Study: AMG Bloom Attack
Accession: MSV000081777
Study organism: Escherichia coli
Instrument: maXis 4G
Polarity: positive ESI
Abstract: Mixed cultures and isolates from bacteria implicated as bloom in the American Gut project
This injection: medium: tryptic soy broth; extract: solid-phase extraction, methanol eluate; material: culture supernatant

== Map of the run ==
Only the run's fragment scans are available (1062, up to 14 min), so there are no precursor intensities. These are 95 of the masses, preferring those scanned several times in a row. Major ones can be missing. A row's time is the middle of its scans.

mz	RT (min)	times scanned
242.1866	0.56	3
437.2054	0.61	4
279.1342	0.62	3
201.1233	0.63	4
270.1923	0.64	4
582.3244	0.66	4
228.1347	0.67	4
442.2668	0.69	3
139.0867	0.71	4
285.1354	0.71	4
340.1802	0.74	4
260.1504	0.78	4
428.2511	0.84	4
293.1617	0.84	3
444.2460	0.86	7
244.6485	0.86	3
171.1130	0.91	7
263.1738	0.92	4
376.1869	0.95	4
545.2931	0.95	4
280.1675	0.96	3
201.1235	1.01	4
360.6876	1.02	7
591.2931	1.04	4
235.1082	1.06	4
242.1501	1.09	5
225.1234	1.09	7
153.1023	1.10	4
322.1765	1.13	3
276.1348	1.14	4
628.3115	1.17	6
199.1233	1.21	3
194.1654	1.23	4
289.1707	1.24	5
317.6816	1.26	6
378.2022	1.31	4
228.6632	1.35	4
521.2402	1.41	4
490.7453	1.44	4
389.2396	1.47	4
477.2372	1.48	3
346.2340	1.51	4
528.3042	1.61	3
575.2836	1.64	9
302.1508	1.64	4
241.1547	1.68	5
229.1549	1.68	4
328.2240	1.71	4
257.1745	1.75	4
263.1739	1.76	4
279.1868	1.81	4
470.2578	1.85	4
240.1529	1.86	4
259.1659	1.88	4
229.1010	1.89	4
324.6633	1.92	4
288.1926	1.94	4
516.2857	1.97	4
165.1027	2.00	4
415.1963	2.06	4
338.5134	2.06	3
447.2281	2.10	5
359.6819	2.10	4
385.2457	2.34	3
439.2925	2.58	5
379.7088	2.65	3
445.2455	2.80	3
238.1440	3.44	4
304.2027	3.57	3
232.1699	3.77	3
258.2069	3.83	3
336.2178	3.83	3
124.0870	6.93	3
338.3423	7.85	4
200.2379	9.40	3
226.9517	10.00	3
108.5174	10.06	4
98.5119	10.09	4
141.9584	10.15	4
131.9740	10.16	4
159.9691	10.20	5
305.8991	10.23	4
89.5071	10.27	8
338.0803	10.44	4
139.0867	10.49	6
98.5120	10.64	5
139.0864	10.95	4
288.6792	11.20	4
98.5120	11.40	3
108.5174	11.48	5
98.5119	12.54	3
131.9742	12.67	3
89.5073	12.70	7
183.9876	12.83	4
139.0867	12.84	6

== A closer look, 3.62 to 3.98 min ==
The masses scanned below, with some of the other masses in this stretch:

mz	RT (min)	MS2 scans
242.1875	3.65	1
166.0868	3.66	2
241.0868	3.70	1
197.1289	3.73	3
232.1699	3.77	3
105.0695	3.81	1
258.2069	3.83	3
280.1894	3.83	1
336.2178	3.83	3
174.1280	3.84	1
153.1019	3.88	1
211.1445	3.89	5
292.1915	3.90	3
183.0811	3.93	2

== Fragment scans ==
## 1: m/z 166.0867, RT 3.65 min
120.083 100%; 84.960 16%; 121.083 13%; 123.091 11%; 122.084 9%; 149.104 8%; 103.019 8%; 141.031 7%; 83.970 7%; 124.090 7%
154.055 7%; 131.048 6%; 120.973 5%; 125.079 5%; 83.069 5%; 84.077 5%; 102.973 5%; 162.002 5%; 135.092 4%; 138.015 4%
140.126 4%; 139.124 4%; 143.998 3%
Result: Ion formula C9H12NO2+; adduct and structure open.

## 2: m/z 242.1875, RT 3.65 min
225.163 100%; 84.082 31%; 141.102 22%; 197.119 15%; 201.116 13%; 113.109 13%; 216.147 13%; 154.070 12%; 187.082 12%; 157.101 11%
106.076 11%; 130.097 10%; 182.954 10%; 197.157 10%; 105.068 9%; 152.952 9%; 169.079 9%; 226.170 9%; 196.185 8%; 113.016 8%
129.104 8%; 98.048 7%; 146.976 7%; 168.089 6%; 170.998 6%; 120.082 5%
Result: Fragments with one fitting formula: 113.109 C6H13N2+, 84.082 C5H10N+. Often a marker: 84.082 (lysine or pipecolate immonium); isomers are possible.

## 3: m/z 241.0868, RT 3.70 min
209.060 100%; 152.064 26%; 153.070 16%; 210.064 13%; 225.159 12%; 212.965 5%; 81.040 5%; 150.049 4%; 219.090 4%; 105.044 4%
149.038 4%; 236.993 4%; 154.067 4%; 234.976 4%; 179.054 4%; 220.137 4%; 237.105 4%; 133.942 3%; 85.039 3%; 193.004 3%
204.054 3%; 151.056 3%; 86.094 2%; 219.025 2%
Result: Ion C15H13O3+, likely [M+H]+ of C15H12O3; structure open. A better scan would help confirm this.
Peaks: 209.060 C14H9O2+; 153.070 C12H9+
Chance of each structure for C15H12O3 [M+H]+: Methyl 2-benzoylbenzoate, COC(=O)c1ccccc1C(=O)c1ccccc1, p=31%; methyl 2H-benzo[f]isochromene-7-carboxylate, COC(=O)c1cccc2c3c(ccc12)=COCC=3, p=7%; none of these, p=62%

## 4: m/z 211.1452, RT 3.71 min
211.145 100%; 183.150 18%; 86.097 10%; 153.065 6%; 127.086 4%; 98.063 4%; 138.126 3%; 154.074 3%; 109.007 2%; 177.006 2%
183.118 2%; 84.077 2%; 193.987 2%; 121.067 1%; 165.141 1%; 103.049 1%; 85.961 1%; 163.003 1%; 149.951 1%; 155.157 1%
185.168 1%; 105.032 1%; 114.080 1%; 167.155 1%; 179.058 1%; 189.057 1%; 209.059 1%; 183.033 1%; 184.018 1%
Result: Ion C11H19N2O2+, likely [M+H]+ of C11H18N2O2; structure open. Likely class: Carboxylic acids and derivatives.
Peaks: 211.145 C11H19N2O2+ (precursor); 183.150 C10H19N2O+; 167.155 C10H19N2+; 153.065 C7H9N2O2+; 127.086 C6H11N2O+; 105.032 C7H5O+; 103.049 C3H7N2O2+; 86.097 C5H12N+
Chance of each structure for C11H18N2O2 [M+H]+: Cyclo(proline-leucine), CC(C)CC1NC(=O)C2CCCN2C1=O, p=34%; none of these, p=66%

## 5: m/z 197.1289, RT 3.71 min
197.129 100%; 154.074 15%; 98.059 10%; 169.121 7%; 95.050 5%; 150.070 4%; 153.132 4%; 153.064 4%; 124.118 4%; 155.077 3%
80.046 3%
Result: Tentative composition C10H17N2O2+.
Peaks: 197.129 C10H17N2O2+ (precursor); 153.064 C7H9N2O2+; 98.059 C5H8NO+; 95.050 C6H7O+
Chance of each structure for C10H16N2O2 [M+H]+: 4,6-dimethoxy-2-(2-methylpropyl)pyrimidine, COc1cc(OC)nc(CC(C)C)n1, p=14%; none of these, p=86%

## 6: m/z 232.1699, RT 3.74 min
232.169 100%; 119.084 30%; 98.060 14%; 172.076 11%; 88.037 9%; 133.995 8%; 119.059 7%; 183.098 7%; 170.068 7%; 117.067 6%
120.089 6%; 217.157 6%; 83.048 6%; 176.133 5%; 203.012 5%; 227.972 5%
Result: Tentative composition C15H22NO+.

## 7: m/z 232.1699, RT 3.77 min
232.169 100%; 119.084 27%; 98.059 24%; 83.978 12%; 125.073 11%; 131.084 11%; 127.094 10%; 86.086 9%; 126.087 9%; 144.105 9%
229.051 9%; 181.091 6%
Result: Tentative composition C15H22NO+.

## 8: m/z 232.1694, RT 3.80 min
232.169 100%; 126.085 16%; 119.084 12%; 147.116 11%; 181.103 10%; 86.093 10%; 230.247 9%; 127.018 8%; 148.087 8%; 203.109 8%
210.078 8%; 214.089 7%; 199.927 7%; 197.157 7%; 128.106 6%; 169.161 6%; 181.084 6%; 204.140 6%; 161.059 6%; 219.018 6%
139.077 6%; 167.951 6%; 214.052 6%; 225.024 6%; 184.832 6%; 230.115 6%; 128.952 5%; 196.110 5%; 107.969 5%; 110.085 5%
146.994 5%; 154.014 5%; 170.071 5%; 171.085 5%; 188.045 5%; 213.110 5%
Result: Tentative composition C15H22NO+. A better scan would help confirm this.

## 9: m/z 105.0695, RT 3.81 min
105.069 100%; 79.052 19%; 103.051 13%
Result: Ion formula C8H9+; adduct and structure open. A better scan would help confirm this.

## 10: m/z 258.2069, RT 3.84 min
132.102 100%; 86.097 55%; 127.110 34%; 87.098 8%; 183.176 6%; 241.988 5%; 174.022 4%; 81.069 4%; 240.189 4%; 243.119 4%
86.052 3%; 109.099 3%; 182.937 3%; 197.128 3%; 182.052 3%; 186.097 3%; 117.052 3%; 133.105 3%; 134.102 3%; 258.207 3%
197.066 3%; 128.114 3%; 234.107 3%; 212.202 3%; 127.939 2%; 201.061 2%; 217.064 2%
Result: Ion C14H28NO3+, likely [M+H]+ of C14H27NO3; structure open. Likely class: Carboxylic acids and derivatives. A better scan would help confirm this.
Peaks: 258.207 C14H28NO3+ (precursor); 183.176 C12H23O+; 132.102 C6H14NO2+; 127.110 C8H15O+; 86.097 C5H12N+
Chance of each structure for C14H27NO3 [M+H]+: Leu-C8:0, CCCCCCCC(=O)NC(CC(C)C)C(=O)O, p=31%; 2-(octanoylamino)hexanoic acid, CCCCCCCC(=O)NC(CCCC)C(=O)O, p=10%; 2-(5,5-dimethylhexanoylamino)-4-methylpentanoic acid, CC(C)CC(NC(=O)CCCC(C)(C)C)C(=O)O, p=3%; none of these, p=56%

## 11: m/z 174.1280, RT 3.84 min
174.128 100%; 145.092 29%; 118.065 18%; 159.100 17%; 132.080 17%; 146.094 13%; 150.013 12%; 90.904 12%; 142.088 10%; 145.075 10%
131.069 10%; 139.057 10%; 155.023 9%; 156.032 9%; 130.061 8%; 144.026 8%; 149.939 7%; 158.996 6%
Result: Ion C12H16N+, likely [M+H]+ of C12H15N; structure open.

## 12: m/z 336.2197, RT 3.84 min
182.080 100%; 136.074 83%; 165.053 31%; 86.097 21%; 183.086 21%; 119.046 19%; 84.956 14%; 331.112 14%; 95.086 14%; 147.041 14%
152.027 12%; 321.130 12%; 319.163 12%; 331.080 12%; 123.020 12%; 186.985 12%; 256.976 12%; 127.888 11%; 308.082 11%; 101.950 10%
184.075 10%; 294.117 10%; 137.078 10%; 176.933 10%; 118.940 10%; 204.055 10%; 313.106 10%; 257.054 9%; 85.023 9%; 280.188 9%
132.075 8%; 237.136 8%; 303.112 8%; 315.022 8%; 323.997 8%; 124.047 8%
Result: [M+H]+ of C19H29NO4; probably C10:0 N-Acyl Tyrosine, CCCCCCCCCC(=O)NC(Cc1ccc(O)cc1)C(=O)O or a near isomer. Likely class: Carboxylic acids and derivatives.
Peaks: 280.188 C16H26NO3+; 184.075 C12H10NO+; 182.080 C9H12NO3+; 165.053 C9H9O3+; 136.074 C8H10NO+; 95.086 C7H11+; 86.097 C5H12N+
Chance of each structure for C19H29NO4 [M+H]+: C10:0 N-Acyl Tyrosine, CCCCCCCCCC(=O)NC(Cc1ccc(O)cc1)C(=O)O, p=43%; none of these, p=57%

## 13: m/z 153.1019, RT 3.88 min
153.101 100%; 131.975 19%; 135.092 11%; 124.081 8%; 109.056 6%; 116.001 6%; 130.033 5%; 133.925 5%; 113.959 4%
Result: Tentative composition C8H13N2O+. A better scan would help confirm this.

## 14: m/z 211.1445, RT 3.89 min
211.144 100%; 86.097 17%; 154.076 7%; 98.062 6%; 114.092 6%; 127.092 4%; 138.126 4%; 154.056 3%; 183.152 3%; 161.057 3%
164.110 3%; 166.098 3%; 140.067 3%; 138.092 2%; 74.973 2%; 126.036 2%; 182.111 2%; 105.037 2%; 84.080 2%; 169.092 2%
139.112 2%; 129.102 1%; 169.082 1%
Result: [M+H]+ of C11H18N2O2; a weak lead is Cyclo(proline-leucine), CC(C)CC1NC(=O)C2CCCN2C1=O or something close to it.

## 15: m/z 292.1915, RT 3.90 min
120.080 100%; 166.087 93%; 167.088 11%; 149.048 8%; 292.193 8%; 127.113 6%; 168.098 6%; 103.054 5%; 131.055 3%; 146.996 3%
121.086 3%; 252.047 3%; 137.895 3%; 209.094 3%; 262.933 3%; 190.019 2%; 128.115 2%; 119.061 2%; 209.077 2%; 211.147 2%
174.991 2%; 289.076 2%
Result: Tentatively Phe-C8:0, CCCCCCCC(=O)NC(Cc1ccccc1)C(=O)O (C17H25NO3, [M+H]+). Likely class: Carboxylic acids and derivatives.
Peaks: 292.193 C17H26NO3+ (precursor); 166.087 C9H12NO2+; 127.113 C8H15O+; 120.080 C8H10N+; 103.054 C8H7+
Chance of each structure for C17H25NO3 [M+H]+: Phe-C8:0, CCCCCCCC(=O)NC(Cc1ccccc1)C(=O)O, p=52%; none of these, p=48%

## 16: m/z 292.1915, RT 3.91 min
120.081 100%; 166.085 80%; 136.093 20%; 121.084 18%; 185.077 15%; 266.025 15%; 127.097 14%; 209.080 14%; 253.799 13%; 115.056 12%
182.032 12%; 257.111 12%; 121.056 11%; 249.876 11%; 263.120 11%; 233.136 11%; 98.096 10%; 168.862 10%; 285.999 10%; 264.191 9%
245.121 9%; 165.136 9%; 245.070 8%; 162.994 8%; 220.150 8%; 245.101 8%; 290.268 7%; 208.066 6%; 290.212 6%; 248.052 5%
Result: [M+H]+ of C17H25NO3; a weak lead is Phe-C8:0, CCCCCCCC(=O)NC(Cc1ccccc1)C(=O)O or something close to it.

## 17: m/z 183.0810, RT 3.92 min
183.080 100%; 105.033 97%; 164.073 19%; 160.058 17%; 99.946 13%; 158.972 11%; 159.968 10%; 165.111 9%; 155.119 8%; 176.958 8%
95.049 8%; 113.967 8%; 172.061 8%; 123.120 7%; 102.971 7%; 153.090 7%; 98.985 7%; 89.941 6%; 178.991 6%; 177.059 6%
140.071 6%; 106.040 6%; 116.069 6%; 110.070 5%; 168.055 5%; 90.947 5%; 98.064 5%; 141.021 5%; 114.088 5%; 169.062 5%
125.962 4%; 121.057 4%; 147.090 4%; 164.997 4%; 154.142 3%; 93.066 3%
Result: Tentatively Benzophenone, O=C(c1ccccc1)c1ccccc1 (C13H10O, [M+H]+). Likely class: Benzene and substituted derivatives.
Peaks: 183.080 C13H11O+ (precursor); 105.033 C7H5O+; 95.049 C6H7O+
Chance of each structure for C13H10O [M+H]+: Benzophenone, O=C(c1ccccc1)c1ccccc1, p=61%; none of these, p=39%

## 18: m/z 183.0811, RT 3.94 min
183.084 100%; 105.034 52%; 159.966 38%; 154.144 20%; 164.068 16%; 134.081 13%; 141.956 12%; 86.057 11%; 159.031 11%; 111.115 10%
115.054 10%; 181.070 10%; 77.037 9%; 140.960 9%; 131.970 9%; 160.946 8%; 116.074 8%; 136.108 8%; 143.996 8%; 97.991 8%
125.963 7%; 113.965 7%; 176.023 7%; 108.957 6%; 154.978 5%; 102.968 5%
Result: Mass differences fit C6H6 to 105.034. Fragments with one fitting formula: 111.115 C8H15+.

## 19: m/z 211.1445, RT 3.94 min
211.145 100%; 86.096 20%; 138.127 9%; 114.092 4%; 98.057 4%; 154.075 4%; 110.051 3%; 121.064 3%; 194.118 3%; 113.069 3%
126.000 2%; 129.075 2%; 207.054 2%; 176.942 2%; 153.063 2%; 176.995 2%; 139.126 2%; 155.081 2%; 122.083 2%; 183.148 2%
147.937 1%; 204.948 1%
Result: [M+H]+ of C11H18N2O2; a weak lead is Cyclo(proline-leucine), CC(C)CC1NC(=O)C2CCCN2C1=O or something close to it. Likely class: Carboxylic acids and derivatives.
Peaks: 211.145 C11H19N2O2+ (precursor); 194.118 C11H16NO2+; 183.148 C10H19N2O+; 138.127 C9H16N+; 121.064 C8H9O+; 114.092 C6H12NO+; 113.069 C5H9N2O+; 86.096 C5H12N+
Chance of each structure for C11H18N2O2 [M+H]+: Cyclo(proline-leucine), CC(C)CC1NC(=O)C2CCCN2C1=O, p=43%; CCCCC1NC(=O)C2CCCN2C1=O, p=9%; none of these, p=48%

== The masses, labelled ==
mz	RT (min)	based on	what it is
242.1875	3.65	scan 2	unknown
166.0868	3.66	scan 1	probably C9H12NO2+
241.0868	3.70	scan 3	probably C15H12O3 [M+H]+
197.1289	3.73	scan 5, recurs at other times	tentatively C10H17N2O2+ (perhaps background, or a peak's tail)
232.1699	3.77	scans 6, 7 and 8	tentatively C15H22NO+
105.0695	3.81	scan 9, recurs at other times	probably C8H9+ (perhaps background, or a peak's tail)
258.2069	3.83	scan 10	probably C14H27NO3 [M+H]+
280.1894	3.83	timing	probably [M+Na]+ of the molecule that gives 258.2069 (C14H27NO3)
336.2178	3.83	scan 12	likely C10:0 N-Acyl Tyrosine or an isomer, C19H29NO4 [M+H]+
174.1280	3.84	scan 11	probably C12H15N [M+H]+
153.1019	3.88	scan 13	tentatively C8H13N2O+
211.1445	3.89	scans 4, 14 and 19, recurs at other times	tentatively Cyclo(proline-leucine) or an isomer, C11H18N2O2 [M+H]+ (perhaps background, or a peak's tail)
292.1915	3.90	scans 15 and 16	tentatively Phe-C8:0, C17H25NO3 [M+H]+
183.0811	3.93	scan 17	tentatively Benzophenone, C13H10O [M+H]+, usually a lab contaminant

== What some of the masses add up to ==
- At 3.83 min, 2 masses probably come from one molecule, C14H27NO3: 258.2069 [M+H]+ and 280.1894 [M+Na]+.